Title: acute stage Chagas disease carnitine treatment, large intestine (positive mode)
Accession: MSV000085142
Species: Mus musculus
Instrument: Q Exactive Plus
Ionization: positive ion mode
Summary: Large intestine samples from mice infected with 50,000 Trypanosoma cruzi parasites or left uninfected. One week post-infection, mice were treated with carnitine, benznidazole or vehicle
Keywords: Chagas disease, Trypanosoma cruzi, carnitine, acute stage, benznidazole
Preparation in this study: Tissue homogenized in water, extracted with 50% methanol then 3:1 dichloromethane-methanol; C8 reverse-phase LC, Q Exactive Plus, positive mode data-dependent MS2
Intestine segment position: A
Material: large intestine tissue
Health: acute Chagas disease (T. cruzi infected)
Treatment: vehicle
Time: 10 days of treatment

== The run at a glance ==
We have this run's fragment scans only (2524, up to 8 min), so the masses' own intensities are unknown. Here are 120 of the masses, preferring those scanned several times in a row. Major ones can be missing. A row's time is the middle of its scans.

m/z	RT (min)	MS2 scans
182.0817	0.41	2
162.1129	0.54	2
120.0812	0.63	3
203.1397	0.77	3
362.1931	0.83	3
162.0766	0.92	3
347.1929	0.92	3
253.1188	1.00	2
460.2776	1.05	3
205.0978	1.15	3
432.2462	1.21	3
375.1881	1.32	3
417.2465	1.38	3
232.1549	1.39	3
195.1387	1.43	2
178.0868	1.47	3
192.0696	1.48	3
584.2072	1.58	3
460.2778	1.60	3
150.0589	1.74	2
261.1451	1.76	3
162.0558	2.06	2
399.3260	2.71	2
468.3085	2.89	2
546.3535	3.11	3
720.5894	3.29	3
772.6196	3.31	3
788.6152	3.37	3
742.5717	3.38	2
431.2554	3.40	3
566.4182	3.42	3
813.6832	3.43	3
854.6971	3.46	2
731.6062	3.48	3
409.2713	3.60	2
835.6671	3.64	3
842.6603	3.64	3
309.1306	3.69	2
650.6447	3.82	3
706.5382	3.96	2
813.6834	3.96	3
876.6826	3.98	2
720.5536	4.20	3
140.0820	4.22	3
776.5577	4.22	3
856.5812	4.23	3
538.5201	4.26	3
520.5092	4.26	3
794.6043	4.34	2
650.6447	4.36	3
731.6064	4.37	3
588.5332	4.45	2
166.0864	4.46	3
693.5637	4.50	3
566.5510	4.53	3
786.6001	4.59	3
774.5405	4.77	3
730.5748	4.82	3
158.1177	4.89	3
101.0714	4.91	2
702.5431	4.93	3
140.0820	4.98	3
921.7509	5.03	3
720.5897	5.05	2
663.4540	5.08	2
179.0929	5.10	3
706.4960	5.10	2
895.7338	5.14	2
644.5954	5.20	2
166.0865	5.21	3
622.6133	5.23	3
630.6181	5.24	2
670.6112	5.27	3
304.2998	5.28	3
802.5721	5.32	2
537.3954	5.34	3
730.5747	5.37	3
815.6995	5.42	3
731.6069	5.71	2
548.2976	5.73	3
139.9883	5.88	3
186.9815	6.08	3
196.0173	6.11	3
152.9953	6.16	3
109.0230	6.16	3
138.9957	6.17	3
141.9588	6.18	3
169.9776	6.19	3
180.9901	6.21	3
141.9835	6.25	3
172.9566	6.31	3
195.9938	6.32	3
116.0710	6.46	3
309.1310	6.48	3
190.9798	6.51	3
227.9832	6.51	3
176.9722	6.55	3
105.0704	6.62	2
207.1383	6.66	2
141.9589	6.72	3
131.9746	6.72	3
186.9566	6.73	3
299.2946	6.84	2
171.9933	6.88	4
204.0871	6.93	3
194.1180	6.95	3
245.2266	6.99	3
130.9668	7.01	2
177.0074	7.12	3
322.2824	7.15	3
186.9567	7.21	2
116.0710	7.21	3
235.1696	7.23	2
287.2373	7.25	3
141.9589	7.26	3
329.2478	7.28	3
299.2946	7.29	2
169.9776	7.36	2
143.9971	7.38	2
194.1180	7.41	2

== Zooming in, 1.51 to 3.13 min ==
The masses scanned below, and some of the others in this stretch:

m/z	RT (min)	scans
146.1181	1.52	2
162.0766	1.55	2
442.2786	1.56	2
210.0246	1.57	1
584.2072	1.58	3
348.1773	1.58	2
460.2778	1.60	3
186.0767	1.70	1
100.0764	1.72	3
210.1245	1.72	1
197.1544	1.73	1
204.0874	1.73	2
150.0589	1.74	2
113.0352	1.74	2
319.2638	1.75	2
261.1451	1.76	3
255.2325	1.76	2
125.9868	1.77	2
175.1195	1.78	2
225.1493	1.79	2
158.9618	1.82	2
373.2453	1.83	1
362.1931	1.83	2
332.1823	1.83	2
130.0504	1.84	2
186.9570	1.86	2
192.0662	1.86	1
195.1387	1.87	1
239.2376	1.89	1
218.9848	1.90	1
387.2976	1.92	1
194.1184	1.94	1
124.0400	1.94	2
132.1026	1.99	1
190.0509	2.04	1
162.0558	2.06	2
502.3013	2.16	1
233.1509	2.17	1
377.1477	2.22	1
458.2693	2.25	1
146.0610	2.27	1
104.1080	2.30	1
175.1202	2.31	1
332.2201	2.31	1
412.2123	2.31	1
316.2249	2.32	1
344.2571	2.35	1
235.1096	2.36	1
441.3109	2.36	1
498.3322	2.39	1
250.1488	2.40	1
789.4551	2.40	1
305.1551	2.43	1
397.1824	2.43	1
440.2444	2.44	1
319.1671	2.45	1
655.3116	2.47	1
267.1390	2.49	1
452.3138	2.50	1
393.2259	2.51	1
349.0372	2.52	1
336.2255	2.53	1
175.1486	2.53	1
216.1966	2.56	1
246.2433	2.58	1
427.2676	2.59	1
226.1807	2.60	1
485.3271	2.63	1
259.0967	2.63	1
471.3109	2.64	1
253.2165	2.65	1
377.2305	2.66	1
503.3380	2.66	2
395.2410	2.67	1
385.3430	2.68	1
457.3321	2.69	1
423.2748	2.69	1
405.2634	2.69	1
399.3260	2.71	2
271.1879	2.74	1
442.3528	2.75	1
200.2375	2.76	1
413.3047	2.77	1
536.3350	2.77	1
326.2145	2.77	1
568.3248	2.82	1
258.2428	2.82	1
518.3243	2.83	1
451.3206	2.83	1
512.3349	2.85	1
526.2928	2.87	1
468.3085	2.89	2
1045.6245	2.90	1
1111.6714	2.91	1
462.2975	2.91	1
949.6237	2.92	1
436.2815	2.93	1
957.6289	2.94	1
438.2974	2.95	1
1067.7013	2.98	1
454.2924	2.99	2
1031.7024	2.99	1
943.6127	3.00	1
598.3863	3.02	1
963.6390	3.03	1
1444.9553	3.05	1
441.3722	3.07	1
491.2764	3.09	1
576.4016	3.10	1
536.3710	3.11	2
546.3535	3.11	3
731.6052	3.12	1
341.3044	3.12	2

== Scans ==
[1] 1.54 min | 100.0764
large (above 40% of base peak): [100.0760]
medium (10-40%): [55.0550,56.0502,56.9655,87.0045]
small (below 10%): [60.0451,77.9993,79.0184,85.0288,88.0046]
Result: C5H10NO+; most likely C5H9NO as [M+H]+. No structure assigned.

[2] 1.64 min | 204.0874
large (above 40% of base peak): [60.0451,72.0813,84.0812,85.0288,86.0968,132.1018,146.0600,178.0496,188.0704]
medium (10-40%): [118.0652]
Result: Best ion formula, uncertain: C8H14NO5+. A better scan would help confirm this. (p = 0.74).
Peak assignments: 60.0451 C2H6NO+; 72.0813 C4H10N+; 84.0812 C5H10N+; 85.0288 C4H5O2+; 86.0968 C5H12N+; 132.1018 C6H14NO2+ (loss of C2O3)
Possible structures for C8H15NO6 [M+H-H2O]+ (probability): N-acetylglucosamine, CC(=O)NC1C(O)OC(CO)C(O)C1O, p=7%; N-Acetyl-glucopyranosylamine, CC(=O)NC1OC(CO)C(O)C(O)C1O, p=4%; not listed, p=89%

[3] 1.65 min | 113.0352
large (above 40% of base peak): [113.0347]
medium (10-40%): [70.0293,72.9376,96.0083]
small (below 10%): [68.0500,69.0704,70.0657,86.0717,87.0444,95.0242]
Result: Likely Uracil, O=c1cc[nH]c(=O)[nH]1 (C4H4N2O2, [M+H]+). (p = 0.75).
Peak assignments: 70.0293 C3H4NO+ (loss of HNCO); 95.0242 C4H3N2O+ (loss of H2O); 96.0083 C4H2NO2+ (loss of NH3); 113.0347 precursor
Possible structures for C4H4N2O2 [M+H]+ (probability): Uracil, O=c1cc[nH]c(=O)[nH]1, p=75%; not listed, p=25%

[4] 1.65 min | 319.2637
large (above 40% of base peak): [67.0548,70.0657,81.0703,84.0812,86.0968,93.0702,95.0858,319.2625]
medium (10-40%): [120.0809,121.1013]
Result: Low-mass fragments fit 121.1013 C9H13+, 95.0858 C7H11+, 93.0702 C7H9+, 86.0968 C5H12N+, 84.0812 C5H10N+, 81.0703 C6H9+, 70.0657 C4H8N+, 67.0548 C5H7+.

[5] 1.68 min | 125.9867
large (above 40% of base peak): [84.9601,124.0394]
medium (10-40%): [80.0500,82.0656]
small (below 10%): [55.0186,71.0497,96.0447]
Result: Unknown.

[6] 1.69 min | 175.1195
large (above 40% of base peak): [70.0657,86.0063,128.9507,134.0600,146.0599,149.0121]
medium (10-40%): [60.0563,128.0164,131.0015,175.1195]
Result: Best ion formula, uncertain: C6H15N4O2+. Some main peaks are unassigned, so the spectrum may be mixed.

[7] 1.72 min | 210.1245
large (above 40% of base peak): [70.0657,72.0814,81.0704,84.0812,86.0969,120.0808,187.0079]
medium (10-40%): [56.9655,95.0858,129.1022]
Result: Formula candidates: C10H16N3O2+ 0.15. Low-mass fragments fit 120.0808 C8H10N+, 95.0858 C7H11+, 86.0969 C5H12N+, 84.0812 C5H10N+, 81.0704 C6H9+, 72.0814 C4H10N+, 70.0657 C4H8N+.

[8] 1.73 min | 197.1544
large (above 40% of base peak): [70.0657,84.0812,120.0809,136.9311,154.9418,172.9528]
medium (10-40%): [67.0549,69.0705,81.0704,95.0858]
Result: Low-mass fragments fit 95.0858 C7H11+, 81.0704 C6H9+, 69.0705 C5H9+, 67.0549 C5H7+.

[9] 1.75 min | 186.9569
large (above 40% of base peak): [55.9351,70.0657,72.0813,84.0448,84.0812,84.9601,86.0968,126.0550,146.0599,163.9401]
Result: Reads as inorganic or metal-containing ion. A better scan would help confirm this. (p = 0.78)

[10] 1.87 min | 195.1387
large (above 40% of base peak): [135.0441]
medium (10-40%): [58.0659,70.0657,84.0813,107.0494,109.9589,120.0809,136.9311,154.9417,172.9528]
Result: Low-mass fragments fit 120.0809 C8H10N+, 58.0659 C3H8N+.

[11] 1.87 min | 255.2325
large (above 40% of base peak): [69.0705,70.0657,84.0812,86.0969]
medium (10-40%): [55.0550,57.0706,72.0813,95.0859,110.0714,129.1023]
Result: Low-mass fragments fit 95.0859 C7H11+, 69.0705 C5H9+, 57.0706 C4H9+, 55.0550 C4H7+.

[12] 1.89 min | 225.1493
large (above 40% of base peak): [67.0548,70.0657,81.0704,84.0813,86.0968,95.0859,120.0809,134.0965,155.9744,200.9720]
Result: Low-mass fragments fit 95.0859 C7H11+, 86.0968 C5H12N+, 81.0704 C6H9+, 67.0548 C5H7+.

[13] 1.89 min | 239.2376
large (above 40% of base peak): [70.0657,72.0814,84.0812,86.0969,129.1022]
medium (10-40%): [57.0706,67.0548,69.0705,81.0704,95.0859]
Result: Low-mass fragments fit 95.0859 C7H11+, 81.0704 C6H9+, 69.0705 C5H9+, 67.0548 C5H7+, 57.0706 C4H9+.

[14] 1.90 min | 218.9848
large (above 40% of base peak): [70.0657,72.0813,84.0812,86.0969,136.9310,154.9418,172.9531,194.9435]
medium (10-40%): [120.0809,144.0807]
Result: Reads as inorganic or metal-containing ion. A better scan would help confirm this. (p = 0.78)

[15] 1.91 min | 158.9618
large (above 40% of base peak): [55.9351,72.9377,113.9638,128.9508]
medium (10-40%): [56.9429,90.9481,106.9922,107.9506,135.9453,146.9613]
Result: Reads as salt cluster ion. (p = 0.80)

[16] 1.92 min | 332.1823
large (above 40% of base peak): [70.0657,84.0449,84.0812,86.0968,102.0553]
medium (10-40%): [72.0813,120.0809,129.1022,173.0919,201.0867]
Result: Best ion formula, uncertain: C14H26N3O6+. (p = 0.65).
Peak assignments: 70.0657 C4H8N+; 72.0813 C4H10N+; 84.0449 C4H6NO+; 84.0812 C5H10N+; 86.0968 C5H12N+; 102.0553 C4H8NO2+; 120.0809 C8H10N+; 129.1022 C6H13N2O+; 173.0919 C7H13N2O3+; 201.0867 C8H13N2O4+

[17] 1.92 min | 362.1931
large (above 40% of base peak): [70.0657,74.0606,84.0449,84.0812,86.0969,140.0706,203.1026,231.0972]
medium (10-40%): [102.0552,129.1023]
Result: Best ion formula, uncertain: C15H28N3O7+. (p = 0.69).
Peak assignments: 70.0657 C4H8N+; 74.0606 C3H8NO+; 84.0449 C4H6NO+; 84.0812 C5H10N+; 86.0969 C5H12N+; 102.0552 C4H8NO2+; 129.1023 C6H13N2O+; 140.0706 C7H10NO2+; 203.1026 C8H15N2O4+; 231.0972 C9H15N2O5+

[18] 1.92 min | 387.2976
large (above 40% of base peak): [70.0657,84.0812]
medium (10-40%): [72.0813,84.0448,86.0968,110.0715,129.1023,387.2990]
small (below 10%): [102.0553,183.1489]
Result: C19H39N4O4+; most likely C19H38N4O4 as [M+H]+. No structure assigned. (p = 0.80).
Peak assignments: 70.0657 C4H8N+; 72.0813 C4H10N+; 84.0448 C4H6NO+; 84.0812 C5H10N+; 86.0968 C5H12N+; 102.0553 C4H8NO2+; 110.0715 C5H8N3+; 129.1023 C6H13N2O+; 183.1489 C10H19N2O+; 387.2990 precursor

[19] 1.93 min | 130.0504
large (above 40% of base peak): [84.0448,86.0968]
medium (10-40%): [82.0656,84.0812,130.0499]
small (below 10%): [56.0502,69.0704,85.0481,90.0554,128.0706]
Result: [M+H]+ of C5H7NO3; probably Pyroglutamic acid, O=C1CCC(C(=O)O)N1 or a near isomer.

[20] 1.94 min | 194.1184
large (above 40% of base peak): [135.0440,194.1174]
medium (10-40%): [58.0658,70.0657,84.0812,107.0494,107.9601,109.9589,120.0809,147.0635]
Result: C11H16NO2+; most likely C11H15NO2 as [M+H]+. No structure assigned. (p = 0.79).
Peak assignments: 58.0658 C3H8N+; 70.0657 C4H8N+; 84.0812 C5H10N+; 107.0494 C7H7O+ (loss of C4H9NO); 120.0809 C8H10N+ (loss of C3H6O2); 135.0440 C8H7O2+ (loss of C3H9N); 194.1174 precursor

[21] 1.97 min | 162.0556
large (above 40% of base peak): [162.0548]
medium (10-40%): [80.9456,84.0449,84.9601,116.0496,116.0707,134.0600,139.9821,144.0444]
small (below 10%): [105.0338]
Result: Best ion formula, uncertain: C9H8NO2+.

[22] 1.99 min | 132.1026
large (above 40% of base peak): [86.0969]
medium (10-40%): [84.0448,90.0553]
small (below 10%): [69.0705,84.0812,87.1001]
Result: Tentatively Leucine, CC(C)CC(N)C(=O)O or a related isomer (C6H13NO2, [M+H]+). (p = 0.65). Likely class: Carboxylic acids and derivatives.
Peak assignments: 69.0705 C5H9+ (loss of CH5NO2); 84.0448 C4H6NO+; 84.0812 C5H10N+ (loss of CH4O2); 86.0969 C5H12N+ (loss of CH2O2); 90.0553 C3H8NO2+ (loss of C3H6)

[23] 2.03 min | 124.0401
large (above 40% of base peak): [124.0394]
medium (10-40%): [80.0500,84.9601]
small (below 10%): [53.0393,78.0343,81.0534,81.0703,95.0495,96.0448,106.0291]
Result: [M+H]+ of C6H5NO2; probably nicotinic acid, O=C(O)c1cccnc1 or a near isomer. (p = 0.72). Likely class: Pyridines and derivatives.
Peak assignments: 53.0393 C4H5+ (loss of C2HNO2); 78.0343 C5H4N+ (loss of CH2O2); 80.0500 C5H6N+ (loss of CO2); 96.0448 C5H6NO+ (loss of CO); 106.0291 C6H4NO+ (loss of H2O); 124.0394 precursor
Possible structures for C6H5NO2 [M+H]+ (probability): nicotinic acid, O=C(O)c1cccnc1, p=46%; not listed, p=54%

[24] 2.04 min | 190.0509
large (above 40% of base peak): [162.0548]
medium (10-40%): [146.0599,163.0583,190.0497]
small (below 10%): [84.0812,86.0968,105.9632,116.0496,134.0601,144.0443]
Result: Best ion formula, uncertain: C10H8NO3+. (p = 0.71).
Peak assignments: 116.0496 C8H6N+ (loss of C2H2O3); 134.0601 C8H8NO+ (loss of C2O2); 144.0443 C9H6NO+ (loss of CH2O2); 146.0599 C9H8NO+ (loss of CO2); 162.0548 C9H8NO2+ (loss of CO); 190.0497 precursor
Possible structures for C10H7NO3 [M+H]+ (probability): Kynurenic acid, O=C(O)c1cc(=O)c2ccccc2[nH]1, p=40%; not listed, p=60%

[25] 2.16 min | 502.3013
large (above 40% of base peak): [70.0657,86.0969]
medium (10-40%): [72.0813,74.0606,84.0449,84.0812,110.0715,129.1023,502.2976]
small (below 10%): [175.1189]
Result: Low-mass fragments fit 86.0969 C5H12N+, 84.0812 C5H10N+, 84.0449 C4H6NO+, 74.0606 C3H8NO+, 72.0813 C4H10N+, 70.0657 C4H8N+.

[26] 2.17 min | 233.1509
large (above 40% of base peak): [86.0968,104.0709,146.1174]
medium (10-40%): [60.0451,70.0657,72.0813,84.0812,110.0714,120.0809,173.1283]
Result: C10H21N2O4+; most likely C10H20N2O4 as [M+H]+. No structure assigned. A better scan would help confirm this. (p = 0.72).
Peak assignments: 60.0451 C2H6NO+; 70.0657 C4H8N+; 72.0813 C4H10N+; 84.0812 C5H10N+; 86.0968 C5H12N+; 104.0709 C4H10NO2+; 120.0809 C8H10N+; 146.1174 C7H16NO2+ (loss of C3H5NO2); 173.1283 C8H17N2O2+ (loss of C2H4O2)

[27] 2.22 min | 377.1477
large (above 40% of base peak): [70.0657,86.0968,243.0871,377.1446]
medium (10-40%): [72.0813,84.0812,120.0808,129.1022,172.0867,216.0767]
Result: Likely Riboflavin, Cc1cc2nc3c(=O)[nH]c(=O)nc-3n(CC(O)C(O)C(O)CO)c2cc1C (C17H20N4O6, [M+H]+). (p = 0.89). Likely class: Pteridines and derivatives.
Peak assignments: 70.0657 C4H8N+; 72.0813 C4H10N+; 84.0812 C5H10N+; 86.0968 C5H12N+; 120.0808 C8H10N+; 129.1022 C6H13N2O+; 172.0867 C10H10N3+; 216.0767 C11H10N3O2+; 377.1446 precursor
Possible structures for C17H20N4O6 [M+H]+ (probability): Riboflavin, Cc1cc2nc3c(=O)[nH]c(=O)nc-3n(CC(O)C(O)C(O)CO)c2cc1C, p=89%; not listed, p=11%

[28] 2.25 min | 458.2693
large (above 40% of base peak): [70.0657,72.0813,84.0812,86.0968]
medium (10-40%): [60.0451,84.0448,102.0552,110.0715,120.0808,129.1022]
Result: Formula candidates: C22H40N3O5S+ 0.11. Low-mass fragments fit 120.0808 C8H10N+, 102.0552 C4H8NO2+, 86.0968 C5H12N+, 84.0812 C5H10N+, 84.0448 C4H6NO+, 72.0813 C4H10N+, 70.0657 C4H8N+, 60.0451 C2H6NO+.

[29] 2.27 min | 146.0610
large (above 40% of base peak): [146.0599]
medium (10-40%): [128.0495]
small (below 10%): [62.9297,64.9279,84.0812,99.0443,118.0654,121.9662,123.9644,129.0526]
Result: Composition C9H8NO+; not identified further.

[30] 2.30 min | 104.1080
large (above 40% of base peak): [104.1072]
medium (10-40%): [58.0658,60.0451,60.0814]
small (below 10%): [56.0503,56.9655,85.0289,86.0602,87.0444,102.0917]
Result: Precursor loses C2H6O to 58.0658. Low-mass fragments fit 60.0814 C3H10N+, 60.0451 C2H6NO+, 58.0658 C3H8N+.

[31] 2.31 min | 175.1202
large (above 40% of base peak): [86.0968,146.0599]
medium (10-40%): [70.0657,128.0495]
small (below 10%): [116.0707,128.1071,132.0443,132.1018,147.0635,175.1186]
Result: Best ion formula, uncertain: C6H15N4O2+. A better scan would help confirm this. Some main peaks are unassigned, so the spectrum may be mixed.

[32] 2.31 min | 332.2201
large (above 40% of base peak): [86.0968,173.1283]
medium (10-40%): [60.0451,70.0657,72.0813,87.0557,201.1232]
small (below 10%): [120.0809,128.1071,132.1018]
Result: C15H30N3O5+; most likely C15H29N3O5 as [M+H]+. No structure assigned. (p = 0.96). Likely class: Carboxylic acids and derivatives.
Peak assignments: 60.0451 C2H6NO+; 70.0657 C4H8N+; 72.0813 C4H10N+; 86.0968 C5H12N+; 87.0557 C3H7N2O+; 120.0809 C8H10N+; 128.1071 C7H14NO+; 132.1018 C6H14NO2+; 173.1283 C8H17N2O2+; 201.1232 C9H17N2O3+
Possible structures for C15H29N3O5 [M+H]+ (probability): Ser-Ile-Ile, CCC(C)C(NC(=O)C(NC(=O)C(N)CO)C(C)CC)C(=O)O, p=16%; Ser-Ile-Leu, CCC(C)C(NC(=O)C(N)CO)C(=O)NC(CC(C)C)C(=O)O, p=10%; Ser-Leu-Leu, CC(C)CC(NC(=O)C(CC(C)C)NC(=O)C(N)CO)C(=O)O, p=4%; Ser-Leu-Ile, CCC(C)C(NC(=O)C(CC(C)C)NC(=O)C(N)CO)C(=O)O, p=4%; not listed, p=66%

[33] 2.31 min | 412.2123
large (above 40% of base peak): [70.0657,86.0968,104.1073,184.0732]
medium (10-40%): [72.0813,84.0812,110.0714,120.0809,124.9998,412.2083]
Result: Best ion formula, uncertain: C17H35NO8P+. (p = 0.53).
Peak assignments: 70.0657 C4H8N+; 72.0813 C4H10N+; 84.0812 C5H10N+; 86.0968 C5H12N+; 104.1073 C5H14NO+; 120.0809 C8H10N+; 124.9998 C2H6O4P+; 184.0732 C5H15NO4P+; 412.2083 precursor

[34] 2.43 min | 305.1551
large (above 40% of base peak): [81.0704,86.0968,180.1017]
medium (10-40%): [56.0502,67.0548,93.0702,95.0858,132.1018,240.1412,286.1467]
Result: Low-mass fragments fit 95.0858 C7H11+, 93.0702 C7H9+, 86.0968 C5H12N+, 81.0704 C6H9+, 67.0548 C5H7+, 56.0502 C3H6N+.

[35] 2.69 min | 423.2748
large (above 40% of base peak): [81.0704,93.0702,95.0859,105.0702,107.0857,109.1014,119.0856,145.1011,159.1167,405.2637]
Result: Formula candidates: C25H35N4O2+ 0.18. Precursor loses H2O to 405.2637. Low-mass fragments fit 159.1167 C12H15+, 145.1011 C11H13+, 119.0856 C9H11+, 109.1014 C8H13+, 107.0857 C8H11+, 105.0702 C8H9+, 95.0859 C7H11+, 93.0702 C7H9+, 81.0704 C6H9+.

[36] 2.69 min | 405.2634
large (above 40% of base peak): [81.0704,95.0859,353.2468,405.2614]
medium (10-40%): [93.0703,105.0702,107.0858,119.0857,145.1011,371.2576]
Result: Low-mass fragments fit 145.1011 C11H13+, 119.0857 C9H11+, 107.0858 C8H11+, 105.0702 C8H9+, 95.0859 C7H11+, 93.0703 C7H9+, 81.0704 C6H9+.

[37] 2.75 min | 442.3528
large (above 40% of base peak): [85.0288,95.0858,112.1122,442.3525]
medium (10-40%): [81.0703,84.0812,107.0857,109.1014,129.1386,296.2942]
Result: Lipid: CAR 18:1;O (C25H47NO5, [M+H]+).
Peak assignments: 81.0703 C6H9+; 84.0812 C5H10N+; 85.0288 C4H5O2+; 95.0858 C7H11+; 107.0857 C8H11+; 109.1014 C8H13+; 112.1122 C7H14N+; 296.2942 C19H38NO+; 442.3525 precursor

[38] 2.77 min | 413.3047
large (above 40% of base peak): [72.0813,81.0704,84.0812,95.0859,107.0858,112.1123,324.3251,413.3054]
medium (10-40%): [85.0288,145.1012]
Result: Low-mass fragments fit 145.1012 C11H13+, 112.1123 C7H14N+, 107.0858 C8H11+, 95.0859 C7H11+, 85.0288 C4H5O2+, 84.0812 C5H10N+, 81.0704 C6H9+, 72.0813 C4H10N+.

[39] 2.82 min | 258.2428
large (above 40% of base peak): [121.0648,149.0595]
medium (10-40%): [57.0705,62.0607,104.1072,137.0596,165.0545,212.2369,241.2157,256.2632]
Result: Composition C15H32NO2+; not identified further.

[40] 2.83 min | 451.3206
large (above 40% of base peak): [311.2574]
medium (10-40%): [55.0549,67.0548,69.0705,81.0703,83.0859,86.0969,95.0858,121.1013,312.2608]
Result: Low-mass fragments fit 121.1013 C9H13+, 95.0858 C7H11+, 86.0969 C5H12N+, 83.0859 C6H11+, 81.0703 C6H9+, 69.0705 C5H9+, 67.0548 C5H7+, 55.0549 C4H7+.

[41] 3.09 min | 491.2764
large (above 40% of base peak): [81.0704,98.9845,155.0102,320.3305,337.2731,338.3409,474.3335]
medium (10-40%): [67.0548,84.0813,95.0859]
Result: Low-mass fragments fit 95.0859 C7H11+, 84.0813 C5H10N+, 81.0704 C6H9+, 67.0548 C5H7+.

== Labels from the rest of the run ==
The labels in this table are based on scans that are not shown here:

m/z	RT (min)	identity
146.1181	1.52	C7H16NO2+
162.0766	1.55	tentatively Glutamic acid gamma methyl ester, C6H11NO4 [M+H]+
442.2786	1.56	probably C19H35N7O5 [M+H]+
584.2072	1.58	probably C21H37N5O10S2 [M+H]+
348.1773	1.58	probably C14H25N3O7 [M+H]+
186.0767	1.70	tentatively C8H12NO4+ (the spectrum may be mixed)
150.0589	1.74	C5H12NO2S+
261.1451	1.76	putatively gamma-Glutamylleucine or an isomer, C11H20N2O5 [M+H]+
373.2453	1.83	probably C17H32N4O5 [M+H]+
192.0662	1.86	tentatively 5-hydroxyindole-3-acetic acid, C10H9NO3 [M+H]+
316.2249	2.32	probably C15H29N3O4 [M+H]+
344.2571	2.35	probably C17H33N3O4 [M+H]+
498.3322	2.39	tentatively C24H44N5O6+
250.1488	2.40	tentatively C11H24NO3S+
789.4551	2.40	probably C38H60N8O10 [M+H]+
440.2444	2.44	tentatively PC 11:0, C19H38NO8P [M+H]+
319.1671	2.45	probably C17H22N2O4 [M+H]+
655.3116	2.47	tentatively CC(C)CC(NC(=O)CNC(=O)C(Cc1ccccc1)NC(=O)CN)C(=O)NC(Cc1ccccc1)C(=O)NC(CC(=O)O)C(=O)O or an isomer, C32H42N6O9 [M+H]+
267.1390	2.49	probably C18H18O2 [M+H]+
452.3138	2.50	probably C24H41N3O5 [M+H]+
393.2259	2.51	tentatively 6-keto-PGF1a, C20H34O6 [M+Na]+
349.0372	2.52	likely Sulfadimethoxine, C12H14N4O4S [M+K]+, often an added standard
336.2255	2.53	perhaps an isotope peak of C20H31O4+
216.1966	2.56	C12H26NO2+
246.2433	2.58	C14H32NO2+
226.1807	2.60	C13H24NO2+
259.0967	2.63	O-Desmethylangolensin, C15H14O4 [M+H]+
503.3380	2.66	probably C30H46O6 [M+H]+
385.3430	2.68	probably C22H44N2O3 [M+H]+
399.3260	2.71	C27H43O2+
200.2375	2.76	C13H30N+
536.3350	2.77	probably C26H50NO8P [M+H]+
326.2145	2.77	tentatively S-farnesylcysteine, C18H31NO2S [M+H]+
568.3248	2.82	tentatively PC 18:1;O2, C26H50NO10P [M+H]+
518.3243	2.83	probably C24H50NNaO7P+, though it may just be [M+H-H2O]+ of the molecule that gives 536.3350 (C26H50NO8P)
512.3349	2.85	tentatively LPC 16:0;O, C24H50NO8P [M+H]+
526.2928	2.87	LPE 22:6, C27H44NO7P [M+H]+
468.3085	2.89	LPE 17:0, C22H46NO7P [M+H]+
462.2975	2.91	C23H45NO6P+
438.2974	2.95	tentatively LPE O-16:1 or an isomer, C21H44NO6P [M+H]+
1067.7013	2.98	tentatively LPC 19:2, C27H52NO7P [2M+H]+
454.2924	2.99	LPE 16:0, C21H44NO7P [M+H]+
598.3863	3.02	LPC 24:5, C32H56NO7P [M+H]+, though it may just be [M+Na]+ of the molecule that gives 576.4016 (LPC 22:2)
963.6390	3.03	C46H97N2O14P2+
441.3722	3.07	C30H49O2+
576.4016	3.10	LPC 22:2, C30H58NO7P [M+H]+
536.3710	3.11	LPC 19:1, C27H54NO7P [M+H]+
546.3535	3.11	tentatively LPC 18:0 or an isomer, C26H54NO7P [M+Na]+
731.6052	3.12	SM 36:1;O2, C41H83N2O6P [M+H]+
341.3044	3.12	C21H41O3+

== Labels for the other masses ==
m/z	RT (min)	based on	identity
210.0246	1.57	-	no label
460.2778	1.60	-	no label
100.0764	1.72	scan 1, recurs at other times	probably C5H9NO [M+H]+ (perhaps background, or a peak's tail)
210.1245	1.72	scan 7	no label
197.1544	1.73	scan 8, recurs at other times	no label (perhaps background, or a peak's tail)
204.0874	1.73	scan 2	tentatively C8H14NO5+
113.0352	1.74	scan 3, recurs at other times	likely Uracil, C4H4N2O2 [M+H]+ (perhaps background, or a peak's tail)
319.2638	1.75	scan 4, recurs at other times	no label (perhaps background, or a peak's tail)
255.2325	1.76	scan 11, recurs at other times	no label (perhaps background, or a peak's tail)
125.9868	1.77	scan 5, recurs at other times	no label (perhaps background, or a peak's tail)
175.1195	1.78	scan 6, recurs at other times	tentatively C6H15N4O2+ (the spectrum may be mixed) (perhaps background, or a peak's tail)
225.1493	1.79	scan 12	no label
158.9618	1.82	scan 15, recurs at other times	probably a salt cluster ion (perhaps background, or a peak's tail)
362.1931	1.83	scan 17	tentatively C15H28N3O7+
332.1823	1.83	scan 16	tentatively C14H26N3O6+
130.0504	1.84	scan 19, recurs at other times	likely Pyroglutamic acid or an isomer, C5H7NO3 [M+H]+ (perhaps background, or a peak's tail)
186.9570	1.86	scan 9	probably an inorganic or metal-containing ion
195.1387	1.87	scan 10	no label
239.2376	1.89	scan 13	no label
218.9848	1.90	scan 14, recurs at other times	probably an inorganic or metal-containing ion (perhaps background, or a peak's tail)
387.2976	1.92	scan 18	probably C19H38N4O4 [M+H]+
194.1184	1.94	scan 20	probably C11H15NO2 [M+H]+
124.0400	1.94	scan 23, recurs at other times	likely nicotinic acid or an isomer, C6H5NO2 [M+H]+ (perhaps background, or a peak's tail)
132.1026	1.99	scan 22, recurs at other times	tentatively Leucine or an isomer, C6H13NO2 [M+H]+ (perhaps background, or a peak's tail)
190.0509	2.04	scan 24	tentatively C10H8NO3+
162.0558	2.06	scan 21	tentatively C9H8NO2+
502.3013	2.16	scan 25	no label
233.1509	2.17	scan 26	probably C10H20N2O4 [M+H]+
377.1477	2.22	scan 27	likely Riboflavin, C17H20N4O6 [M+H]+
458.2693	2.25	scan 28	no label
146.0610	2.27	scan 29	probably C9H8NO+
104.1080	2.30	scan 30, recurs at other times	no label (perhaps background, or a peak's tail)
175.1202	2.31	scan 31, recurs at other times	tentatively C6H15N4O2+ (the spectrum may be mixed) (perhaps background, or a peak's tail)
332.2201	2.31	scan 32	probably C15H29N3O5 [M+H]+
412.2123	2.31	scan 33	tentatively C17H35NO8P+
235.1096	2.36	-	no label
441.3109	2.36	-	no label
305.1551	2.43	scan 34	no label
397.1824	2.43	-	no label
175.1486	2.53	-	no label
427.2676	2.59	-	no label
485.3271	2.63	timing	probably [M+H-H2O]+ of the molecule that gives 503.3380 (C30H46O6)
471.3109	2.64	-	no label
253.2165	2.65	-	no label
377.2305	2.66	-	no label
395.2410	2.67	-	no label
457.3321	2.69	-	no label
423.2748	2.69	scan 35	no label
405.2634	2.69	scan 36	no label
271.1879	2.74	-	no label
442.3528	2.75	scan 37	CAR 18:1;O, C25H47NO5 [M+H]+
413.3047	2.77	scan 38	no label
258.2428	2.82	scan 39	probably C15H32NO2+
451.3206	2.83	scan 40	no label
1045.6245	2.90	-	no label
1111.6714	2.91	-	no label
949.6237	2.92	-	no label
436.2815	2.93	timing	probably [M+H-H2O]+ of the molecule that gives 454.2924 (LPE 16:0)
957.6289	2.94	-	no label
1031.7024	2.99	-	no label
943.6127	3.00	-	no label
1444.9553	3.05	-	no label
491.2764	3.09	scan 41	no label

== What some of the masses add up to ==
- At 2.66 min, 2 masses probably come from one molecule, C30H46O6: 503.3380 [M+H]+ and 485.3271 [M+H-H2O]+.
- At 2.99 min, 2 masses probably come from one molecule, LPE 16:0 (C21H44NO7P): 454.2924 [M+H]+ and 436.2815 [M+H-H2O]+.